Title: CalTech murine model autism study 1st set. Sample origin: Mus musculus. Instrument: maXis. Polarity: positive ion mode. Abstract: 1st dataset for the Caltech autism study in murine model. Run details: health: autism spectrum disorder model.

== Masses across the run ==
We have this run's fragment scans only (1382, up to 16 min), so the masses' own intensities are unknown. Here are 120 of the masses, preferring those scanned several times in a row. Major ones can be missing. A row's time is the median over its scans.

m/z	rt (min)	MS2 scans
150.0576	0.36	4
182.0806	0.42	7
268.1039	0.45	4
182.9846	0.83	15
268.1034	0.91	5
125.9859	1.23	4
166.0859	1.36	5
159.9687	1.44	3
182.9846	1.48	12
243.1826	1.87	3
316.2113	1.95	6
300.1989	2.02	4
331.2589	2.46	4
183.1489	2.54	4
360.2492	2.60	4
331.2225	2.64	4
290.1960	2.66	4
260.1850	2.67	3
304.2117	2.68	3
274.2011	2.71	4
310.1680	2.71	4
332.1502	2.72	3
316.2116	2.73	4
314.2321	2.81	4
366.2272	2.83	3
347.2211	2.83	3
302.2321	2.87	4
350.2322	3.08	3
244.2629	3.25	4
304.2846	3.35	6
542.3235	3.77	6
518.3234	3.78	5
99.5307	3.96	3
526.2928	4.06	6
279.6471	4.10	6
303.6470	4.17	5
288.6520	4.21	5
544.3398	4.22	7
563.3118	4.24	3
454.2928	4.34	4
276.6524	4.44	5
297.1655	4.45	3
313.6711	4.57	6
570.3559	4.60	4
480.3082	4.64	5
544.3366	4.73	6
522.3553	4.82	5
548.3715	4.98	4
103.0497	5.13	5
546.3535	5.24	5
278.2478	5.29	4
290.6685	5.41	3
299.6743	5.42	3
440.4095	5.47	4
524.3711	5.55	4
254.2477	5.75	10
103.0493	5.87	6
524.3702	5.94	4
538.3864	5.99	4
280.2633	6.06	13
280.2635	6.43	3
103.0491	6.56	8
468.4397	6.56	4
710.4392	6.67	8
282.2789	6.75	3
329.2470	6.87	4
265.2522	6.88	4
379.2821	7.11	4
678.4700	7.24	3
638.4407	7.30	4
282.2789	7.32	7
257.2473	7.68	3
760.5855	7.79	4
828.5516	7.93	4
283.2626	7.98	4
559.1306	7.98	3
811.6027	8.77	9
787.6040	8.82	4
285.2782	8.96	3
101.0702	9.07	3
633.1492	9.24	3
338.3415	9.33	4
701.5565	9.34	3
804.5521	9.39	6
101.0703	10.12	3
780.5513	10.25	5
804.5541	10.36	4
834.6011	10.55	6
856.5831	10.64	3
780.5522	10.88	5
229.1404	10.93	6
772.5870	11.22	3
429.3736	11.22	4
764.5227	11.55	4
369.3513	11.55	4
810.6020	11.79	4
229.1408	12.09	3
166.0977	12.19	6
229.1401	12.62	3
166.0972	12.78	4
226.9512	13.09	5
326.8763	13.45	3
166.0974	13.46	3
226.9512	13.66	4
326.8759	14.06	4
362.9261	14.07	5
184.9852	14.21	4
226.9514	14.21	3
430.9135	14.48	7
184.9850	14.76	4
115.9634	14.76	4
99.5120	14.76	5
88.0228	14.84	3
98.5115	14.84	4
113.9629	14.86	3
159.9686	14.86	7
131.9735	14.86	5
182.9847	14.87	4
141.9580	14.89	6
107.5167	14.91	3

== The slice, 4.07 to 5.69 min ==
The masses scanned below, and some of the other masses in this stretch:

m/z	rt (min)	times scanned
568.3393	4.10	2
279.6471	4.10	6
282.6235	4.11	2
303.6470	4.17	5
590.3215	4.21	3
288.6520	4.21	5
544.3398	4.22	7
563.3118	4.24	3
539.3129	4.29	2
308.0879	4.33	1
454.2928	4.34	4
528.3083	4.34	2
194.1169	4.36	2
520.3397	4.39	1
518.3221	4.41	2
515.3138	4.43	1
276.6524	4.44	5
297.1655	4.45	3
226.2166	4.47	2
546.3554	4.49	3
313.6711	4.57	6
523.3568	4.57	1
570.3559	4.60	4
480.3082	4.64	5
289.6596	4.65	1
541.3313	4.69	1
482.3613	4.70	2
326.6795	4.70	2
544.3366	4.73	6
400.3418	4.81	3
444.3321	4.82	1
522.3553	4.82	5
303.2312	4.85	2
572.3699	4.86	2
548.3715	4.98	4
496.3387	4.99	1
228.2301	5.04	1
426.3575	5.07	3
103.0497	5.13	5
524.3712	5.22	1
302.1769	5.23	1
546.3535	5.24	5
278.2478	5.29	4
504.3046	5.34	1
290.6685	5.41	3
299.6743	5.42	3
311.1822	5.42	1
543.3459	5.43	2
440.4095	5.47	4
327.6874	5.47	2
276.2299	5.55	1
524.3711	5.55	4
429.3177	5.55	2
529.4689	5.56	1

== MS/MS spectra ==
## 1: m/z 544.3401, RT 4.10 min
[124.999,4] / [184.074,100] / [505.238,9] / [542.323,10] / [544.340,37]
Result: A weak lead: LPC 20:4, C28H50NO7P, [M+H]+. A better scan would help confirm this.
Annotated peaks: m/z 544.340 precursor; m/z 124.999 C2H6O4P+

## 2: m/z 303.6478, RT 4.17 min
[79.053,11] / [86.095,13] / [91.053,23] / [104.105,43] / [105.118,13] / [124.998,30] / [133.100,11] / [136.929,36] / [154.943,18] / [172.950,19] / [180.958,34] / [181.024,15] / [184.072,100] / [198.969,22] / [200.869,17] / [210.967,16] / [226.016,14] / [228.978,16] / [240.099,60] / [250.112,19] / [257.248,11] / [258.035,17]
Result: Small ions: 91.053 C7H7+, 86.095 C5H12N+. Possible markers: 91.053 (benzyl or tropylium). Formula: undetermined. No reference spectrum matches.

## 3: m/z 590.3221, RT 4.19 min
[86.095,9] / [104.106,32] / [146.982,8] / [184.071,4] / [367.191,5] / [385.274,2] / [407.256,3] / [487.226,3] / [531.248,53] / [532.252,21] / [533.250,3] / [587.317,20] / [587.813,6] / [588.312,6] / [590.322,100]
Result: Probably LPC 22:6, C30H50NO7P, as [M+Na]+.
Annotated peaks: m/z 590.322 precursor; m/z 531.248 C27H41NaO7P+ (loss of C3H9N); m/z 385.274 C25H37O3+; m/z 146.982 C2H5NaO4P+; m/z 104.106 C5H14NO+; m/z 86.095 C5H12N+

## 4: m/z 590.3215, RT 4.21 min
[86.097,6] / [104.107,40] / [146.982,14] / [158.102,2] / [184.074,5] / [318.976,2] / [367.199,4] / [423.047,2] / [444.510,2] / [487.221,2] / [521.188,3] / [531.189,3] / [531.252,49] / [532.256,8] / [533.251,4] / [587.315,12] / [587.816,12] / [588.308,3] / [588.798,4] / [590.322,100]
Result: Ion formula probably C30H50NNaO7P+. A better scan would help confirm this.

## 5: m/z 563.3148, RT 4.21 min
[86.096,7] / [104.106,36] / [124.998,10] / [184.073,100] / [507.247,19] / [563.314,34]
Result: Small ions: 104.106 C5H14NO+, 86.096 C5H12N+. Possible markers: 104.106 (choline). Formula: undetermined. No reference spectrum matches.

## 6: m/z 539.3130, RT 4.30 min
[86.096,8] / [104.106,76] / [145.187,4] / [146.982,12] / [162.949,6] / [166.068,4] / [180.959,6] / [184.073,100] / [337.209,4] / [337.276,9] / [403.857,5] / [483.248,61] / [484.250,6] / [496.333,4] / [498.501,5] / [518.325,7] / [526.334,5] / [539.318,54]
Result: Losses from the precursor: C4H8 to 483.248. Small ions: 104.106 C5H14NO+, 86.096 C5H12N+. Possible markers: 104.106 (choline). Formula: undetermined. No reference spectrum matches.

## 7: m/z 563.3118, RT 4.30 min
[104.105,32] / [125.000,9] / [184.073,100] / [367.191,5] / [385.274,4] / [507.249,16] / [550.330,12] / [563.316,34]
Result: Losses from the precursor: C4H8 to 507.249. Small ions: 104.105 C5H14NO+. Possible markers: 104.105 (choline). Formula: undetermined. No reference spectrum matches.

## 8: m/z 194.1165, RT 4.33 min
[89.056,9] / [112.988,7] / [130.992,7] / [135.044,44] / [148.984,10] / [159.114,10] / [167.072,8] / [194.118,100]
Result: Ion formula probably C11H16NO2+.

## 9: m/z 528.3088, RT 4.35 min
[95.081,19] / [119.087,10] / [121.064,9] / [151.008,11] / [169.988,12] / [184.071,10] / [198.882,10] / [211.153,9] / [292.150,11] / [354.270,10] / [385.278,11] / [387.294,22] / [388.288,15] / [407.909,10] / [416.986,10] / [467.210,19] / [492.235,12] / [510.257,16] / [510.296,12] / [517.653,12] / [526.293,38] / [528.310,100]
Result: Composition C27H47NO7P+; not identified further. A better scan would help confirm this.

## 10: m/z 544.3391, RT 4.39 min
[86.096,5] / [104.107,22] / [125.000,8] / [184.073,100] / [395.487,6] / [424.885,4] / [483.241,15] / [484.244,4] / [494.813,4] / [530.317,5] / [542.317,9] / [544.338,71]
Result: A weak lead: LPC 20:4, C28H50NO7P, [M+H]+.
Annotated peaks: m/z 544.338 precursor; m/z 184.073 C5H15NO4P+; m/z 125.000 C2H6O4P+; m/z 104.107 C5H14NO+; m/z 86.096 C5H12N+

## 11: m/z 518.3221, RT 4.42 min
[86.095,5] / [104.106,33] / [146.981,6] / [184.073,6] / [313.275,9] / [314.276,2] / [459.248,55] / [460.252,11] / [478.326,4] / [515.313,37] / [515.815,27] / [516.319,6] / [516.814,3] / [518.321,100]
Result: Probably LPC 16:0, C24H50NO7P, as [M+Na]+.
Annotated peaks: m/z 518.321 precursor; m/z 459.248 C21H41NaO7P+ (loss of C3H9N); m/z 146.981 C2H5NaO4P+; m/z 104.106 C5H14NO+; m/z 86.095 C5H12N+

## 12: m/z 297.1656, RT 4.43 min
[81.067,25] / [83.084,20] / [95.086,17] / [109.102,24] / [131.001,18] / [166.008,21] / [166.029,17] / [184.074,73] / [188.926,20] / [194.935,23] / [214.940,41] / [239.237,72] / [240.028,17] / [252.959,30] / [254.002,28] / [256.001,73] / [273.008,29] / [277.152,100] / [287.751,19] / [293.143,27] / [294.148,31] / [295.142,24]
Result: Small ions: 109.102 C8H13+, 95.086 C7H11+, 83.084 C6H11+. Formula: undetermined. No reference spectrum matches.

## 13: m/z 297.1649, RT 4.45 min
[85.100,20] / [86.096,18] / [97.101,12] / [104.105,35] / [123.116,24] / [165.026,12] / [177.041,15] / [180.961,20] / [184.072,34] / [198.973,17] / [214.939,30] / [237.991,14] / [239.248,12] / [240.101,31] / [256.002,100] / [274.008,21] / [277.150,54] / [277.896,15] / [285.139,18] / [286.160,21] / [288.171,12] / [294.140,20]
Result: Small ions: 123.116 C9H15+, 97.101 C7H13+, 86.096 C5H12N+, 85.100 C6H13+. Formula: undetermined. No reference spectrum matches.

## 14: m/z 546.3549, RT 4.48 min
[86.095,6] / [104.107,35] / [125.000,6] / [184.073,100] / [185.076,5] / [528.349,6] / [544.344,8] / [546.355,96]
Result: Fragments are those of a lysophosphatidylcholine. Mass fits LPC 20:3, C28H52NO7P, as [M+H]+.
Annotated peaks: m/z 546.355 precursor; m/z 184.073 C5H15NO4P+; m/z 125.000 C2H6O4P+; m/z 104.107 C5H14NO+; m/z 86.095 C5H12N+

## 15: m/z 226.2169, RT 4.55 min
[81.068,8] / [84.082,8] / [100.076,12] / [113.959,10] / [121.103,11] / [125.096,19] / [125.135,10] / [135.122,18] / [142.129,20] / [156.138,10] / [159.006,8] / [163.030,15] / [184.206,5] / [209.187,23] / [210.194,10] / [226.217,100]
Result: Ion formula probably C14H28NO+.

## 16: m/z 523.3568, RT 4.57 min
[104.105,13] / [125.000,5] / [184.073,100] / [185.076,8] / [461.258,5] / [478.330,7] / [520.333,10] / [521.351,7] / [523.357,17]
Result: Composition C26H53NO7P+; not identified further. What was isolated is the M+1 isotope of that ion.

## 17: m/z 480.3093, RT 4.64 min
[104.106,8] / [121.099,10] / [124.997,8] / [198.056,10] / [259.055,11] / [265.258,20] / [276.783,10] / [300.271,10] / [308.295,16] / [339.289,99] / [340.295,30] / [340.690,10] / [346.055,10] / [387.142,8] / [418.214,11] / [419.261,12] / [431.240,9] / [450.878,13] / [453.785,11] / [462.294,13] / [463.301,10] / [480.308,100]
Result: Composition C23H47NO7P+; not identified further.

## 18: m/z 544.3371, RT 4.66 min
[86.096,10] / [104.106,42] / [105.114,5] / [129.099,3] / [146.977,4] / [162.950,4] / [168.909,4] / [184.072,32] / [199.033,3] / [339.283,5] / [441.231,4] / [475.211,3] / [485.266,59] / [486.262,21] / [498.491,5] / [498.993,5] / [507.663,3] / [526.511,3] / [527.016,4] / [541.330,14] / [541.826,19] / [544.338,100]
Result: Composition C26H52NNaO7P+; not identified further. A better scan would help confirm this.

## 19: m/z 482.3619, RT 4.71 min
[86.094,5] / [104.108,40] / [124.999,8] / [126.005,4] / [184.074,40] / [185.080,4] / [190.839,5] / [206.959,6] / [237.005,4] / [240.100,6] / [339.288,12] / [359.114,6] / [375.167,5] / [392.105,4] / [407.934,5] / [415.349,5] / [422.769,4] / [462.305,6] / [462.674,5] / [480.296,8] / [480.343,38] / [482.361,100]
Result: Small ions: 104.108 C5H14NO+. Possible markers: 104.108 (choline). Ranked ion formulas (unconfirmed): C24H53NO6P+, score 0.19. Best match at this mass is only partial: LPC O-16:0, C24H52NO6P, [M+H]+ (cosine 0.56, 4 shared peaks).

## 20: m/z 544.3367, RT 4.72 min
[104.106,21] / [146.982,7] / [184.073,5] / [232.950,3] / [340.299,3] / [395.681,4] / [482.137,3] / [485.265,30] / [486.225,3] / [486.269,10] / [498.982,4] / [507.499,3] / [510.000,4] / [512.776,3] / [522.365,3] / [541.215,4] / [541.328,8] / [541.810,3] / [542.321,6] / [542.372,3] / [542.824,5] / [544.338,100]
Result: Probably LPC 18:1, C26H52NO7P, as [M+Na]+.
Annotated peaks: m/z 544.338 precursor; m/z 485.265 C23H43NaO7P+ (loss of C3H9N); m/z 146.982 C2H5NaO4P+; m/z 104.106 C5H14NO+

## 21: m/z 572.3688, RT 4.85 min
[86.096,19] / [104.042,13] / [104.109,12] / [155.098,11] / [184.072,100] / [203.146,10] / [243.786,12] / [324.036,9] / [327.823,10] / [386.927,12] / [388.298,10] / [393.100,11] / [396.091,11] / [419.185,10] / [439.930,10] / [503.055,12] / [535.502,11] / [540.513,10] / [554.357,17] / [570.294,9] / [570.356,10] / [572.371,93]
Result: Ion formula probably C30H55NO7P+.
Annotated peaks: m/z 572.371 precursor; m/z 554.357 C30H53NO6P+ (loss of H2O); m/z 184.072 C5H15NO4P+; m/z 86.096 C5H12N+

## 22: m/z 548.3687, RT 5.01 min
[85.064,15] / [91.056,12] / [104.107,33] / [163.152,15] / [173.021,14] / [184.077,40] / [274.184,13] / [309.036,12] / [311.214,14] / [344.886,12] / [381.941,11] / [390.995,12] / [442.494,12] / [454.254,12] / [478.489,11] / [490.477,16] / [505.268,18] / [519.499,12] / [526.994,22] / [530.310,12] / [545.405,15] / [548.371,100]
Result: Ion formula probably C28H55NO7P+.

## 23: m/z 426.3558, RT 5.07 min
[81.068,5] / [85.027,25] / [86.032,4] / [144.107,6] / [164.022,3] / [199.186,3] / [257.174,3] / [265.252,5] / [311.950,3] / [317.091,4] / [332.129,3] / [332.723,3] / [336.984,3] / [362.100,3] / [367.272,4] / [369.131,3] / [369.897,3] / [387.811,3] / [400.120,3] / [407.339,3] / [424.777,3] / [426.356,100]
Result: Composition C25H48NO4+; not identified further. A better scan would help confirm this.

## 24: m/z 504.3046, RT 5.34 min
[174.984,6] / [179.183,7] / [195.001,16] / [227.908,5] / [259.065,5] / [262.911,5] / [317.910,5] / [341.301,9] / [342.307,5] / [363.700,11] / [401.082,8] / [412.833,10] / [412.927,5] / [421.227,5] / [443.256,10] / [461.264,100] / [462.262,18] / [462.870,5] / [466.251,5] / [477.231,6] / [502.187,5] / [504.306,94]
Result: A weak lead: LPE 18:0, C23H48NO7P, [M+Na]+. A better scan would help confirm this.
Annotated peaks: m/z 504.306 precursor; m/z 461.264 C21H43NaO7P+ (loss of C2H5N)

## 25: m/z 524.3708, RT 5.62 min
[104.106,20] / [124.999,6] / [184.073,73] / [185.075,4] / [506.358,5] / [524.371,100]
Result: LPC 18:0, C26H54NO7P, [M+H]+; lysophosphatidylcholine by its class-specific fragments. Branching and the place of the chain on the backbone are not determined.
Annotated peaks: m/z 524.371 precursor; m/z 506.358 C26H53NO6P+ (loss of H2O); m/z 184.073 C5H15NO4P+; m/z 124.999 C2H6O4P+; m/z 104.106 C5H14NO+

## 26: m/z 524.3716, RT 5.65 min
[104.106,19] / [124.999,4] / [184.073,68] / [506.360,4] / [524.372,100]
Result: [M+H]+ of LPC 18:0, C26H54NO7P (rule-based lipid annotation).
Annotated peaks: m/z 524.372 precursor; m/z 506.360 C26H53NO6P+ (loss of H2O); m/z 184.073 C5H15NO4P+; m/z 124.999 C2H6O4P+; m/z 104.106 C5H14NO+

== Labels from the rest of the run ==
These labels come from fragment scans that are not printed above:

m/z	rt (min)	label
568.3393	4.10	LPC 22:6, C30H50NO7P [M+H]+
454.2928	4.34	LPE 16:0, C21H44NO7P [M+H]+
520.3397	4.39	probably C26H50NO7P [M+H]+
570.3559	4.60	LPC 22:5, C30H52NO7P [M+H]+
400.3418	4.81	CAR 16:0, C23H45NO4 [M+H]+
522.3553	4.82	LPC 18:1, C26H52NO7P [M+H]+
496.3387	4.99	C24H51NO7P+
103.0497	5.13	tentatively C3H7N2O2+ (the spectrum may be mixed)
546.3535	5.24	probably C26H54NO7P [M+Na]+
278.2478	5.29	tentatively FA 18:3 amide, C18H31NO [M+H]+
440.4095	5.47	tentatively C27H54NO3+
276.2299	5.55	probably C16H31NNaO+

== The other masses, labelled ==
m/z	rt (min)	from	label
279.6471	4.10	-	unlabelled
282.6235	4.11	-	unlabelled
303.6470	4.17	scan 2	unlabelled
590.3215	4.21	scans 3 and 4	likely LPC 22:6, C30H50NO7P [M+Na]+
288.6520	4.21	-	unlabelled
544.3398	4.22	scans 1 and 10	tentatively LPC 20:4, C28H50NO7P [M+H]+
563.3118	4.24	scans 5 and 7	unlabelled
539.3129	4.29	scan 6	unlabelled
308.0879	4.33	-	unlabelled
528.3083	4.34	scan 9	probably C27H47NO7P+
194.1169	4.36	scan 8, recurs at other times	tentatively C11H16NO2+ (perhaps background, or a peak's tail)
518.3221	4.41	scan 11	likely LPC 16:0, C24H50NO7P [M+Na]+
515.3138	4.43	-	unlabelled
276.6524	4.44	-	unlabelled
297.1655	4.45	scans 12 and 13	unlabelled
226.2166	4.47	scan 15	tentatively C14H28NO+
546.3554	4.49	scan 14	LPC 20:3, C28H52NO7P [M+H]+
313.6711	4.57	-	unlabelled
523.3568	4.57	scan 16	perhaps an isotope peak of C26H53NO7P+
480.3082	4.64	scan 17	probably C23H47NO7P+
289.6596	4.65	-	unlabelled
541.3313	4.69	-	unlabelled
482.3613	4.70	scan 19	unlabelled
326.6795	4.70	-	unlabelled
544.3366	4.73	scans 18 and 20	likely LPC 18:1, C26H52NO7P [M+Na]+
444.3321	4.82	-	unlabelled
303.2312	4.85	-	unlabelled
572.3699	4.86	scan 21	tentatively C30H55NO7P+
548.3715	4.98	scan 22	tentatively C28H55NO7P+
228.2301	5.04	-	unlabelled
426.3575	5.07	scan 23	probably C25H48NO4+
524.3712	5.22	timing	probably [M+H]+ of the molecule that gives 546.3535 (C26H54NO7P)
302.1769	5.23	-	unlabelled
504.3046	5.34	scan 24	tentatively LPE 18:0, C23H48NO7P [M+Na]+
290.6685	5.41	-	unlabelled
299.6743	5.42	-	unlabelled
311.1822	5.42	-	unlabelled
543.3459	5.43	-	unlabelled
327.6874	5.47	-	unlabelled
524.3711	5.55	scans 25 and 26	LPC 18:0, C26H54NO7P [M+H]+
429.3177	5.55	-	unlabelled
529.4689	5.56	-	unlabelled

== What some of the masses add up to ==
- At 5.24 min, 2 masses probably come from one molecule, C26H54NO7P: 546.3535 [M+Na]+ and 524.3712 [M+H]+.